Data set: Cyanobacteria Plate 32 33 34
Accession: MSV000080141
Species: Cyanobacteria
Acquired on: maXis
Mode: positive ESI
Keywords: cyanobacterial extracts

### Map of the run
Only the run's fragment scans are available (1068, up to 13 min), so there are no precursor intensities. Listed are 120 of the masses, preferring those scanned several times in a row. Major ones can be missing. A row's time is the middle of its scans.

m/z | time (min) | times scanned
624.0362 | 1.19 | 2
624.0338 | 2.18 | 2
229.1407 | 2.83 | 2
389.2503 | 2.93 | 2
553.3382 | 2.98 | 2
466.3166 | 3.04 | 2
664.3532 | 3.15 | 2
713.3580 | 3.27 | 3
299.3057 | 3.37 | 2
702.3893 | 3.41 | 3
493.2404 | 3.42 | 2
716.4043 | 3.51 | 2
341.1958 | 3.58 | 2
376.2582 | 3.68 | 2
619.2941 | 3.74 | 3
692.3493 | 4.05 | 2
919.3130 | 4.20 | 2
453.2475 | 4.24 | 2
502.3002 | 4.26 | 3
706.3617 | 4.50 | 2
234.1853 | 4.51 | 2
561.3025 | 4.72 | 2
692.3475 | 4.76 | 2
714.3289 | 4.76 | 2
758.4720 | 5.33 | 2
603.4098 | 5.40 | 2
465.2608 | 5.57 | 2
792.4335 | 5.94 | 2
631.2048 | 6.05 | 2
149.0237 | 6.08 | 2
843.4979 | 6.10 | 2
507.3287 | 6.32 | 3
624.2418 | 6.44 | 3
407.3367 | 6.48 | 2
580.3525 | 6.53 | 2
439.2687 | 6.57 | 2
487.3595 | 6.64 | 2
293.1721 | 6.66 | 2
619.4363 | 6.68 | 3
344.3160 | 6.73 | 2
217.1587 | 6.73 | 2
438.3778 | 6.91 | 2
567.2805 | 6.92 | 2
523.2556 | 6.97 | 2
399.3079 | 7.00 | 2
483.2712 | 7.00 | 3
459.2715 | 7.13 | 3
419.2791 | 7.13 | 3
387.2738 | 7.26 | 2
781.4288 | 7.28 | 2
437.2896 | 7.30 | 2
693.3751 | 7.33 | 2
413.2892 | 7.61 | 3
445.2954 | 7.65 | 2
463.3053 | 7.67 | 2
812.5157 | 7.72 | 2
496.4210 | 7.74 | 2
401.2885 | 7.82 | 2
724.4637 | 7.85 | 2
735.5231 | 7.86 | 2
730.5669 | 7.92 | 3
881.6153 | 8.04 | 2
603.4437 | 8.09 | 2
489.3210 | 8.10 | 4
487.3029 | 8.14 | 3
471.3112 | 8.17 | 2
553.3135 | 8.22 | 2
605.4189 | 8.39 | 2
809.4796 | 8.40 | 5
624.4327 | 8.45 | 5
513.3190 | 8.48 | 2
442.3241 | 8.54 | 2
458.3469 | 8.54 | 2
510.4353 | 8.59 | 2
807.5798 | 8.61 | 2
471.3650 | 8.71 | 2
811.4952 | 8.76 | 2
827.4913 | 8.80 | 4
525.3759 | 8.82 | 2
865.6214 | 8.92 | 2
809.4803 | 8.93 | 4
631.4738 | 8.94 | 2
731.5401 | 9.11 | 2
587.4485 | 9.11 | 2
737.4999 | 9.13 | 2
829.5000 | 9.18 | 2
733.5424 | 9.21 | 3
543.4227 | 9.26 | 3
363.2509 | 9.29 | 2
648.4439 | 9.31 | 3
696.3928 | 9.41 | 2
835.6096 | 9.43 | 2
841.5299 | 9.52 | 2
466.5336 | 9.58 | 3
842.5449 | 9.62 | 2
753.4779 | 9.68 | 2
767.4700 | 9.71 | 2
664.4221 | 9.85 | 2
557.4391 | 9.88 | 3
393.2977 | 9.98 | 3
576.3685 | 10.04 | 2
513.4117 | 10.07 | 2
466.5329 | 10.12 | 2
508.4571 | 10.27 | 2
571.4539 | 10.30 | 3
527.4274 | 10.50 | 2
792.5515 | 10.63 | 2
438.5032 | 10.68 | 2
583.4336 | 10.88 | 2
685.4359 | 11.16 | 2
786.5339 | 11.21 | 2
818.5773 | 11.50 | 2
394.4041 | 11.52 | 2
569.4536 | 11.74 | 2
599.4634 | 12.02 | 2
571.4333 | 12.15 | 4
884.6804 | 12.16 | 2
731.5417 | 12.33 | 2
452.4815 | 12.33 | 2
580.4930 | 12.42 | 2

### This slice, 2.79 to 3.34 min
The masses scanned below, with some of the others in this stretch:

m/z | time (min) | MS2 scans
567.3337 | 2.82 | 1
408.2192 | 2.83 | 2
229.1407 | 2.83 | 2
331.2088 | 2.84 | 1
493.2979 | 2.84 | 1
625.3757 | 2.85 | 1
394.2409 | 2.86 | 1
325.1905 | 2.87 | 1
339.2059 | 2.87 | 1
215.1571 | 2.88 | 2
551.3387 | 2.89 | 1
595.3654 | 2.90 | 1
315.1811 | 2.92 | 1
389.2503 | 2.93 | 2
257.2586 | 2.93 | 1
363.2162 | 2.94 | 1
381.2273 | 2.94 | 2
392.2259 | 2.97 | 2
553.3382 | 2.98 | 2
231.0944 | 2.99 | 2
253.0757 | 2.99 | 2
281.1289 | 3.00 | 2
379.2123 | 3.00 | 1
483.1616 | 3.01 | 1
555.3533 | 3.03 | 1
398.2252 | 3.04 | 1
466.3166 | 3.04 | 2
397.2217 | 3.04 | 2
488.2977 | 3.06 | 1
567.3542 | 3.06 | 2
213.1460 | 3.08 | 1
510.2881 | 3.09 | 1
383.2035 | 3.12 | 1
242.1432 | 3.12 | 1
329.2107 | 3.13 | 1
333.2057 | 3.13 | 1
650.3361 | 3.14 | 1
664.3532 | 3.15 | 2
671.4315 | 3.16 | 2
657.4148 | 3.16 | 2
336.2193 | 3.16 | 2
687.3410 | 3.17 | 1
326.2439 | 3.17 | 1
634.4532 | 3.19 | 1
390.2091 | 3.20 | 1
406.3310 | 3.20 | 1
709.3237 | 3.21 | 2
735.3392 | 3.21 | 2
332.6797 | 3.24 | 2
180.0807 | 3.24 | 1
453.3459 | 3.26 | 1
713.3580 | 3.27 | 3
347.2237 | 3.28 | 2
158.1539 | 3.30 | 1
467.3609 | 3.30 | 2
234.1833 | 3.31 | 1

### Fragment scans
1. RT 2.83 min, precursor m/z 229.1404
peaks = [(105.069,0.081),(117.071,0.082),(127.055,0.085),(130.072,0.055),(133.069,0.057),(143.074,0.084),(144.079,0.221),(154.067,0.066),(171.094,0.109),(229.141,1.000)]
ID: Formula: undetermined. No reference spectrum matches.

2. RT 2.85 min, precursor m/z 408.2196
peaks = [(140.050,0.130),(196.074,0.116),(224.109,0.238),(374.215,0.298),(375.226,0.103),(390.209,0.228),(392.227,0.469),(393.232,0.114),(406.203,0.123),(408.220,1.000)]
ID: Tentative composition C22H34NO4S+. Another ion of the same compound would help confirm this.

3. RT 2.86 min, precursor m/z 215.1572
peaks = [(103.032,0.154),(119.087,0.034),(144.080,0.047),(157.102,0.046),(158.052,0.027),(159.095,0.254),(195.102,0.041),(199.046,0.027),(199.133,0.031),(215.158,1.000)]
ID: Ion C11H23N2S+, likely [M+H]+ of C11H22N2S; structure open. This scan alone may not settle the call. Estimated probability 0.91.
Candidates for C11H22N2S [M+H]+, with the chance of each: CCCCN(CCCC)C1=NCCS1 (in silico), p=0.05 | 1,3-dibutylimidazolidine-2-thione, CCCCN1CCN(CCCC)C1=S, p=0.05 | something else, p=0.90
Fragment ions: 215.158: precursor | 159.095: C7H15N2S+ (C4H8 lost) | 103.032: C3H7N2S+

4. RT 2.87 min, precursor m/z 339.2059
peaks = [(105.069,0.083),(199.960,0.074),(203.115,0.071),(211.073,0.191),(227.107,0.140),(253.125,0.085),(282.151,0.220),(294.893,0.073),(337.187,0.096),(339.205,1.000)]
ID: Formula: undetermined. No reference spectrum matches.

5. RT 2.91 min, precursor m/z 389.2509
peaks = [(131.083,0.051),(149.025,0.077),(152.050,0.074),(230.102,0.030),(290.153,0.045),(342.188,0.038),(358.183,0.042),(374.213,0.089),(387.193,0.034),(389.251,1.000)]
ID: Formula: undetermined. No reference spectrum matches.

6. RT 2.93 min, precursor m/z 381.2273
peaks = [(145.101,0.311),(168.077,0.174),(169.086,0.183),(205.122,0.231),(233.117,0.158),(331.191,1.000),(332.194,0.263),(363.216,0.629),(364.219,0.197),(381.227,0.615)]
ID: Ion C21H33O6+, likely [M+H]+ of C21H32O6; structure open. Estimated probability 0.93.
Fragment ions: 381.227: precursor | 363.216: C21H31O5+ (H2O lost) | 331.191: C20H27O4+ | 233.117: C14H17O3+ | 205.122: C13H17O2+ | 169.086: C9H13O3+ | 168.077: C9H12O3+• | 145.101: C11H13+

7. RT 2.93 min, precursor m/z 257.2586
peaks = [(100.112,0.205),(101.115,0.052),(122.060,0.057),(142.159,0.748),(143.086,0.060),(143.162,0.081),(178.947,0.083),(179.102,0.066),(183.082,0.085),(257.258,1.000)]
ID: Tentative composition C15H33N2O+. Estimated probability 0.57.
Fragment ions: 257.258: precursor | 142.159: C9H20N+ | 100.112: C6H14N+

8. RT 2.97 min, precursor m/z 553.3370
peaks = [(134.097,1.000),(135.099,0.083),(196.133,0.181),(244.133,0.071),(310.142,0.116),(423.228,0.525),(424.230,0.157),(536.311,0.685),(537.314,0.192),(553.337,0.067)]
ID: Ion C31H45N4O5+, likely [M+NH4]+ of C31H41N3O5; structure open. Estimated probability 0.97. Class: Peptidomimetics.
Fragment ions: 553.337: precursor | 536.311: C31H42N3O5+ (NH3 lost) | 423.228: C25H31N2O4+ | 244.133: C15H18NO2+ | 196.133: C11H18NO2+ | 134.097: C9H12N+

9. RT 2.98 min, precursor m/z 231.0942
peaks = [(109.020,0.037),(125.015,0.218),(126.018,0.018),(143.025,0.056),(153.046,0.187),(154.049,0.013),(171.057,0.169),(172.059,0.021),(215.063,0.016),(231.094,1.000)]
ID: [M+H]+ of C14H15OP; probably Ethyldiphenylphosphine oxide, CCP(=O)(c1ccccc1)c1ccccc1 or a near isomer. Estimated probability 0.76. Class: Benzene and substituted derivatives.
Candidates for C14H15OP [M+H]+, with the chance of each: Ethyldiphenylphosphine oxide, CCP(=O)(c1ccccc1)c1ccccc1, p=0.46 | something else, p=0.54
Fragment ions: 231.094: precursor | 215.063: C13H12OP+ (CH4 lost) | 153.046: C8H10OP+ (C6H6 lost) | 125.015: C6H6OP+

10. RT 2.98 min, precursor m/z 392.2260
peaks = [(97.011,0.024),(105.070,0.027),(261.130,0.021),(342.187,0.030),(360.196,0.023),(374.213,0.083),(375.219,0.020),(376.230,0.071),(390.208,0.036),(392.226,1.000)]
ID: Tentative composition C22H34NO3S+. Estimated probability 0.56.
Fragment ions: 392.226: precursor | 374.213: C22H32NO2S+ (H2O lost) | 342.187: C21H28NOS+ | 261.130: C16H21OS+ | 105.070: C8H9+ | 97.011: C5H5S+

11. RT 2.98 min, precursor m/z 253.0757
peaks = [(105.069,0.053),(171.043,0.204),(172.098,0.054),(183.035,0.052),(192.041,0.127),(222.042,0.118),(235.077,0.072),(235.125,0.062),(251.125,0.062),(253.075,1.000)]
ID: Appears at about the same time as scan 9, and the two masses fit one molecule, C14H15OP, as [M+H]+ there and [M+Na]+ here. The ion is then C14H15NaOP+.

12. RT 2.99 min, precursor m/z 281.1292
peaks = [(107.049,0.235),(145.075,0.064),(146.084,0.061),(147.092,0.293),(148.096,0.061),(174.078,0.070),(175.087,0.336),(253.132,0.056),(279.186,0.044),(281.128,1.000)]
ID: Ion C17H17N2O2+, likely [M+H]+ of C17H16N2O2; structure open. Estimated probability 0.90.
Fragment ions: 281.128: precursor | 175.087: C10H11N2O+ | 174.078: C10H10N2O+• | 147.092: C9H11N2+ | 146.084: C9H10N2+• | 107.049: C7H7O+

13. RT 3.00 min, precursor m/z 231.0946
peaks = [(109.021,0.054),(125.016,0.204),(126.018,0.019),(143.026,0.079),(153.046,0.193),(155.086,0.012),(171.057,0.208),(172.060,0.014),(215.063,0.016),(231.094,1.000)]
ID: Ion formula C14H16OP+; adduct and structure open. Estimated probability 0.99. Class: Benzene and substituted derivatives.
Fragment ions: 231.094: precursor | 215.063: C13H12OP+ (CH4 lost) | 153.046: C8H10OP+ (C6H6 lost) | 125.016: C6H6OP+

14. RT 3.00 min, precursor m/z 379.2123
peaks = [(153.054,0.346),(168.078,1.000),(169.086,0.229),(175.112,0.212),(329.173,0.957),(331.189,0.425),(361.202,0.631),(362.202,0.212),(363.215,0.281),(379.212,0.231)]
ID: Ion formula C21H31O6+; adduct and structure open. This scan alone may not settle the call. Estimated probability 0.96.
Fragment ions: 379.212: precursor | 361.202: C21H29O5+ (H2O lost) | 331.189: C20H27O4+ (CH4O2 lost) | 329.173: C20H25O4+ | 175.112: C12H15O+ | 169.086: C9H13O3+ | 168.078: C9H12O3+• | 153.054: C8H9O3+

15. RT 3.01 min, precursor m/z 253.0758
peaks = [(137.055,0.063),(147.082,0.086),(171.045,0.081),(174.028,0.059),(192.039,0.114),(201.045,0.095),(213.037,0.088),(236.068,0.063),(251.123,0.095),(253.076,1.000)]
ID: Comes out with scan 9, and the two masses fit one molecule, C14H15OP, as [M+H]+ there and [M+Na]+ here. So this ion is probably C14H15NaOP+.

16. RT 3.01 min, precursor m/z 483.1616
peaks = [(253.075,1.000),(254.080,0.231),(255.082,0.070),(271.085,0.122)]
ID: Elutes with scan 9, and the two masses fit one molecule, C14H15OP, as [M+H]+ there and [2M+Na]+ here. So this ion is probably C28H30NaO2P2+.

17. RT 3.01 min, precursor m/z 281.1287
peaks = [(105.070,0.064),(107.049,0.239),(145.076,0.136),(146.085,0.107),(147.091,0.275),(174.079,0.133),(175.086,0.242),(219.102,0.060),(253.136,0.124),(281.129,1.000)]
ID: Ion C17H17N2O2+, likely [M+H]+ of C17H16N2O2; structure open. Estimated probability 0.88.
Fragment ions: 281.129: precursor | 175.086: C10H11N2O+ | 174.079: C10H10N2O+• | 147.091: C9H11N2+ | 146.085: C9H10N2+• | 145.076: C9H9N2+ | 107.049: C7H7O+ | 105.070: C8H9+

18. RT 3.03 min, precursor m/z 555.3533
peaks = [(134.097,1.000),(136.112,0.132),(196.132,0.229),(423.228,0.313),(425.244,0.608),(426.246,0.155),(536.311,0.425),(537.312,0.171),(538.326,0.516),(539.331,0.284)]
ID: Tentative composition C31H47N4O5+. Estimated probability 0.65.
Fragment ions: 538.326: C31H44N3O5+ (NH3 lost) | 425.244: C25H33N2O4+ | 423.228: C25H31N2O4+ | 196.132: C11H18NO2+ | 136.112: C9H14N+ | 134.097: C9H12N+

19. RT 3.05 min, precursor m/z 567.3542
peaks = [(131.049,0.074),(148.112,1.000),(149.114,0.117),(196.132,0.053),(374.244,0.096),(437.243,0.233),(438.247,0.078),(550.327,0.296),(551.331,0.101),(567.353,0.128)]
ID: Tentative composition C32H47N4O5+. Estimated probability 0.67.
Fragment ions: 567.353: precursor | 550.327: C32H44N3O5+ (NH3 lost) | 437.243: C26H33N2O4+ | 374.244: C21H32N3O3+ | 148.112: C10H14N+ | 131.049: C9H7O+

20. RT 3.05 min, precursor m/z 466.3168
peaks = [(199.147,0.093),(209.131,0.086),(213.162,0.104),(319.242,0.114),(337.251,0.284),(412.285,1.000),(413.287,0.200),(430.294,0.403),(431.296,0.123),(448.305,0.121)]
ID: [M+H]+ of glycocholic acid (C26H43NO6); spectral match. CC(CCC(=O)NCC(=O)O)C1CCC2C3C(O)CC4CC(O)CCC4(C)C3CC(O)C12C.
Fragment ions: 448.305: C26H42NO5+ (H2O lost) | 430.294: C26H40NO4+ (2 H2O lost) | 412.285: C26H38NO3+ (3 H2O lost) | 337.251: C24H33O+ | 319.242: C24H31+ | 213.162: C16H21+ | 209.131: C16H17+ | 199.147: C15H19+

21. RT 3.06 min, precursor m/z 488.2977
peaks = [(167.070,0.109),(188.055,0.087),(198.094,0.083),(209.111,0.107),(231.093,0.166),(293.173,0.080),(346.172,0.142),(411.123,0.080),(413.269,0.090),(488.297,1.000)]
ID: Elutes with scan 20, and the two masses fit one molecule, C26H43NO6, as [M+H]+ there and [M+Na]+ here. That would make the ion C26H43NNaO6+.

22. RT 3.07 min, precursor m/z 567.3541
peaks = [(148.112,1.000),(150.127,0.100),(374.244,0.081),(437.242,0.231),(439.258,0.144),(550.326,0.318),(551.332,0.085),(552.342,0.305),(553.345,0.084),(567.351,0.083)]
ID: Tentative composition C32H47N4O5+. Estimated probability 0.67.
Fragment ions: 567.351: precursor | 550.326: C32H44N3O5+ (NH3 lost) | 439.258: C26H35N2O4+ | 437.242: C26H33N2O4+ | 374.244: C21H32N3O3+ | 150.127: C10H16N+ | 148.112: C10H14N+

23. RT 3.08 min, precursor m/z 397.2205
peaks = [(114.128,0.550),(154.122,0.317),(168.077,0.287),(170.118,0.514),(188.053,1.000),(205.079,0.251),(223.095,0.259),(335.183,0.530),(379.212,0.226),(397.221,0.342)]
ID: Tentative composition C21H33O7+. This scan alone may not settle the call. Much of the strong signal is not assigned to this ion.

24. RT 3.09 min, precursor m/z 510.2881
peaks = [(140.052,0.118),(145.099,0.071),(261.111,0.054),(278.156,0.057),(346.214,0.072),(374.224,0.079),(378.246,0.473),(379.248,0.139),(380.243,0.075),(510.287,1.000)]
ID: Precursor loses C5H8O4 to 378.246. Formula: undetermined. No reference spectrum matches.

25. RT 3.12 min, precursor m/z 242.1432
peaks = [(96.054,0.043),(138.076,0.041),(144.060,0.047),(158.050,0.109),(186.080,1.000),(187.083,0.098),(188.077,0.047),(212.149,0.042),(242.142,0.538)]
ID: [M+H]+ of Terbutryn (C10H19N5S); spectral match. CCNc1nc(NC(C)(C)C)nc(SC)n1. Belongs to Triazines.
Fragment ions: 242.142: precursor | 186.080: C6H12N5S+ (*Nc1nc(NCC)nc(SC)n1) | 144.060: C5H10N3S+ (C5H10N2 lost)

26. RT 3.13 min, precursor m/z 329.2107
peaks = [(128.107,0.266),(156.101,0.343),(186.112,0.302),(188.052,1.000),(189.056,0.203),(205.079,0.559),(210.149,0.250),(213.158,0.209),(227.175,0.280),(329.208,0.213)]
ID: Tentative composition C21H29O3+. The call may need more than this one scan. Much of the strong signal is not assigned to this ion.

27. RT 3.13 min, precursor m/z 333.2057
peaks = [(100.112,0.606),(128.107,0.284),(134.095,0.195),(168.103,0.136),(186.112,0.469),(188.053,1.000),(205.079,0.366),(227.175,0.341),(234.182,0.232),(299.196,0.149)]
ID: Ion formula C20H29O4+; adduct and structure open. This scan alone may not settle the call. Much of the strong signal is not assigned to this ion.

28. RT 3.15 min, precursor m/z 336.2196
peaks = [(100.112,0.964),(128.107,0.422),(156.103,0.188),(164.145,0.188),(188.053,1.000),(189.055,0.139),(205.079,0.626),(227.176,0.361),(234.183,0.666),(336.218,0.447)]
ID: Small ions: 156.103 C8H14NO2+, 100.112 C6H14N+. Formula: undetermined. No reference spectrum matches.

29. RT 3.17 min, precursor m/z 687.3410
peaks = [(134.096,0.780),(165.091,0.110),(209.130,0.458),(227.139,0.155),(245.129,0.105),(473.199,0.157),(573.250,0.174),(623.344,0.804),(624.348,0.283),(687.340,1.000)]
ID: Tentative composition C35H51N4O8S+. Estimated probability 0.79.
Fragment ions: 687.340: precursor | 473.199: C26H33O6S+ | 245.129: C14H17N2O2+ | 227.139: C11H19N2O3+ | 209.130: C11H17N2O2+ | 165.091: C10H13O2+ | 134.096: C9H12N+

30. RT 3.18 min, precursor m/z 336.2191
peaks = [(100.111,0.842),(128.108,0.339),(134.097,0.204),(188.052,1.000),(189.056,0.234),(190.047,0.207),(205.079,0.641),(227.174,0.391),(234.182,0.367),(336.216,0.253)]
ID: Small ions: 134.097 C9H12N+, 128.108 C7H14NO+, 100.111 C6H14N+. Formula: undetermined. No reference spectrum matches.

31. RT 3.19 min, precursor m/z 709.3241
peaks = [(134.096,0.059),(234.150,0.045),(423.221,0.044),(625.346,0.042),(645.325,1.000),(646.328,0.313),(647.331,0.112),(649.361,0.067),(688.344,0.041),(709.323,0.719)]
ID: Tentative composition C35H50N4NaO8S+. Another ion of the same compound would help confirm this. Estimated probability 0.76.
Fragment ions: 709.323: precursor | 234.150: C14H20NO2+ | 134.096: C9H12N+

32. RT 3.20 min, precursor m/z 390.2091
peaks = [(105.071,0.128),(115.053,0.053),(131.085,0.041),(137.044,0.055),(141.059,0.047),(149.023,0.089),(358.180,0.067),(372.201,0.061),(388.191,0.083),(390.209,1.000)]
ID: Small ions: 131.085 C10H11+, 105.071 C8H9+. Formula: undetermined. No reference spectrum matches.

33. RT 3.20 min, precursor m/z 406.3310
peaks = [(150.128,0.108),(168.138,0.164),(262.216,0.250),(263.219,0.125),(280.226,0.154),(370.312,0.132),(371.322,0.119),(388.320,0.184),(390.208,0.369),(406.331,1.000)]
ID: Tentative composition C25H44NO3+.

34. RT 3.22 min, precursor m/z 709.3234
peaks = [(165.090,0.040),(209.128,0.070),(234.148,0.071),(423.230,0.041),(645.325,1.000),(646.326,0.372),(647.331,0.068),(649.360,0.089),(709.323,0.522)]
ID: Tentative composition C35H50N4NaO8S+. Another ion of the same compound would help confirm this. Estimated probability 0.75.
Fragment ions: 709.323: precursor | 649.360: C34H50N4NaO7+ (COS lost) | 209.128: C11H17N2O2+

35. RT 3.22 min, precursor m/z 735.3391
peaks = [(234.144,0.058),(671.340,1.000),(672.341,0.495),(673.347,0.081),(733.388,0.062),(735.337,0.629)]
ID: Tentative composition C37H52N4NaO8S+. Another ion of the same compound would help confirm this. Estimated probability 0.66.
Fragment ions: 735.337: precursor | 673.347: C37H50N2NaO8+ (H2N2S lost) | 234.144: C9H20N3O4+

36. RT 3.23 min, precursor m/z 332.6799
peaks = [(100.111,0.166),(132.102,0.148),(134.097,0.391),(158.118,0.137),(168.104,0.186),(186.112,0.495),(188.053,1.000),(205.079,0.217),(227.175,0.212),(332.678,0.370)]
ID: Formula: undetermined. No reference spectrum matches.

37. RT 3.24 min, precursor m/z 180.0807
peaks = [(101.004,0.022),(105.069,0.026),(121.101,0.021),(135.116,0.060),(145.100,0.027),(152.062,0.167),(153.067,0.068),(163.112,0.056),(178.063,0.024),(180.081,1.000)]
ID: Ion formula C13H10N+; adduct and structure open.

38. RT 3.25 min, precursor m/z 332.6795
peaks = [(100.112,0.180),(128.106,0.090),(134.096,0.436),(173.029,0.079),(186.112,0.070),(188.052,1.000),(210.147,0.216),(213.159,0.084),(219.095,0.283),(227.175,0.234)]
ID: Small ions: 100.112 C6H14N+. Formula: undetermined. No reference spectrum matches.

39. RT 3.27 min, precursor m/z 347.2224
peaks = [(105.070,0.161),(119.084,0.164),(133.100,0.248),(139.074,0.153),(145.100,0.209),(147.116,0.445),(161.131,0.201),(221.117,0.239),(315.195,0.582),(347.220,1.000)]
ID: Ion C21H31O4+, likely [M+H]+ of C21H30O4; structure open. Estimated probability 0.71.
Fragment ions: 347.220: precursor | 315.195: C20H27O3+ (CH4O lost) | 221.117: C13H17O3+ | 147.116: C11H15+ | 133.100: C10H13+ | 105.070: C8H9+

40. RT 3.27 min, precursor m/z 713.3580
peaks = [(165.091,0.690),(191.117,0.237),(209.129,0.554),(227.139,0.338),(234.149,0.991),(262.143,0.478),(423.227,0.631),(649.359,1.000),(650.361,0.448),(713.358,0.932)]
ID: Tentative composition C37H53N4O8S+. Estimated probability 0.59.
Fragment ions: 713.358: precursor | 262.143: C15H20NO3+ | 234.149: C14H20NO2+ | 227.139: C11H19N2O3+ | 209.129: C11H17N2O2+ | 191.117: C11H15N2O+ | 165.091: C10H13O2+

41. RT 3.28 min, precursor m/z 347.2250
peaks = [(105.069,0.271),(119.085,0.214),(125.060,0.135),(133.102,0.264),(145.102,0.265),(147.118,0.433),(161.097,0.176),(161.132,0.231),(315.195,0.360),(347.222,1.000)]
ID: Tentative composition C21H31O4+. Estimated probability 0.79.
Fragment ions: 347.222: precursor | 315.195: C20H27O3+ (CH4O lost) | 161.132: C12H17+ | 147.118: C11H15+ | 145.102: C11H13+ | 133.102: C10H13+ | 125.060: C7H9O2+ | 119.085: C9H11+ | 105.069: C8H9+

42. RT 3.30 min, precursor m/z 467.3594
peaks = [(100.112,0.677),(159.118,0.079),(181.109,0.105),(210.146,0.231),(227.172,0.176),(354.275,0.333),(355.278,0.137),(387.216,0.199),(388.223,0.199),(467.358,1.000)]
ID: Small ions: 159.118 C12H15+, 100.112 C6H14N+. Formula: undetermined. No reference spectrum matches.

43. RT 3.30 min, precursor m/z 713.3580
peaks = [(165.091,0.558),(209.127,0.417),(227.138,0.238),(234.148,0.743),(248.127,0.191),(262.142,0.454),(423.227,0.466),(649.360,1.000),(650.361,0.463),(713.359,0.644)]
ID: Tentative composition C37H53N4O8S+. Estimated probability 0.59.
Fragment ions: 713.359: precursor | 234.148: C14H20NO2+ | 227.138: C11H19N2O3+ | 209.127: C11H17N2O2+ | 165.091: C10H13O2+

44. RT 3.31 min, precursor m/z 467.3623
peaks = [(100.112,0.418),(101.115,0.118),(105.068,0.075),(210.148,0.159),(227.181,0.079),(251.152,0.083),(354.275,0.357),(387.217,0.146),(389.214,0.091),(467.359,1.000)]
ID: Small ions: 100.112 C6H14N+. Formula: undetermined. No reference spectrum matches.

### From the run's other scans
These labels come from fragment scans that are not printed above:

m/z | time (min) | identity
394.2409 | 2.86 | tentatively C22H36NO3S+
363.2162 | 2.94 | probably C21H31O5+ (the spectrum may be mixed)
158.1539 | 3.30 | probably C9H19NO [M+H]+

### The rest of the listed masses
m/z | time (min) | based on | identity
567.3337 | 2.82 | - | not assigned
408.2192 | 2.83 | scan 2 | tentatively C22H34NO4S+
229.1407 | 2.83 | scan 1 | not assigned
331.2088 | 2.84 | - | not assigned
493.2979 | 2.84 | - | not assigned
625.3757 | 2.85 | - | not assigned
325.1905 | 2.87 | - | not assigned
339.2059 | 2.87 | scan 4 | not assigned
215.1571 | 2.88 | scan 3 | probably C11H22N2S [M+H]+
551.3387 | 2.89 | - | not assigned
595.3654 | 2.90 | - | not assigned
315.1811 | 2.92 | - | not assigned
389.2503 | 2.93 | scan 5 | not assigned
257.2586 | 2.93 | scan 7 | tentatively C15H33N2O+
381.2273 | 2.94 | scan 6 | probably C21H32O6 [M+H]+
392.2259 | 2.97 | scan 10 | tentatively C22H34NO3S+
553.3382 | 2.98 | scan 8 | probably C31H41N3O5 [M+NH4]+
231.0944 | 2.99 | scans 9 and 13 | likely Ethyldiphenylphosphine oxide or an isomer, C14H15OP [M+H]+, usually a lab contaminant
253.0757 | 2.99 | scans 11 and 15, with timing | probably [M+Na]+ of the molecule that gives 231.0944 (likely Ethyldiphenylphosphine oxide or an isomer), usually a lab contaminant
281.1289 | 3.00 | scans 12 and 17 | probably C17H16N2O2 [M+H]+
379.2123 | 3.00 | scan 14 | probably C21H31O6+
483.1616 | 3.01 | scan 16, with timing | probably [2M+Na]+ of the molecule that gives 231.0944 (likely Ethyldiphenylphosphine oxide or an isomer), usually a lab contaminant
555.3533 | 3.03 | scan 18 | tentatively C31H47N4O5+
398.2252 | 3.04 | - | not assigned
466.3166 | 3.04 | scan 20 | putatively glycocholic acid, C26H43NO6 [M+H]+
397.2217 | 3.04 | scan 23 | tentatively C21H33O7+ (the spectrum may be mixed)
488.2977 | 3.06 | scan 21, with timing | probably [M+Na]+ of the molecule that gives 466.3166 (putatively glycocholic acid)
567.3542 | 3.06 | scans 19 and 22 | tentatively C32H47N4O5+
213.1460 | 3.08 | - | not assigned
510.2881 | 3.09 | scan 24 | not assigned
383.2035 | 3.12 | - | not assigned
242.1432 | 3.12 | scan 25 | putatively Terbutryn, C10H19N5S [M+H]+
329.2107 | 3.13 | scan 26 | tentatively C21H29O3+ (the spectrum may be mixed)
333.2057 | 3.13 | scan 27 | probably C20H29O4+ (the spectrum may be mixed)
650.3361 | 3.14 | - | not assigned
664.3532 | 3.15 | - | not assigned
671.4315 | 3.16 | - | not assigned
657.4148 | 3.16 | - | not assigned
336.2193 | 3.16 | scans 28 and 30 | not assigned
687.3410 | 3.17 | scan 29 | tentatively C35H51N4O8S+
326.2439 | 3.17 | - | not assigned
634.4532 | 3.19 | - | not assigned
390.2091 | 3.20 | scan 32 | not assigned
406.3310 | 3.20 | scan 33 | tentatively C25H44NO3+
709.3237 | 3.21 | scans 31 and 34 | tentatively C35H50N4NaO8S+
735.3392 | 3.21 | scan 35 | tentatively C37H52N4NaO8S+
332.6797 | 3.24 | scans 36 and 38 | not assigned
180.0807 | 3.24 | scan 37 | probably C13H10N+
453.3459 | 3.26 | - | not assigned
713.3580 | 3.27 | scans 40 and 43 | tentatively C37H53N4O8S+
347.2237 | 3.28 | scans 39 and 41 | probably C21H30O4 [M+H]+
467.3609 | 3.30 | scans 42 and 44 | not assigned
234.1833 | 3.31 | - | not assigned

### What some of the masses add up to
- At 2.99 min, 3 masses probably come from one molecule, likely Ethyldiphenylphosphine oxide or an isomer (C14H15OP), usually a lab contaminant: 231.0944 [M+H]+, 253.0757 [M+Na]+ and 483.1616 [2M+Na]+.
- At 3.04 min, 2 masses probably come from one molecule, putatively glycocholic acid (C26H43NO6): 466.3166 [M+H]+ and 488.2977 [M+Na]+.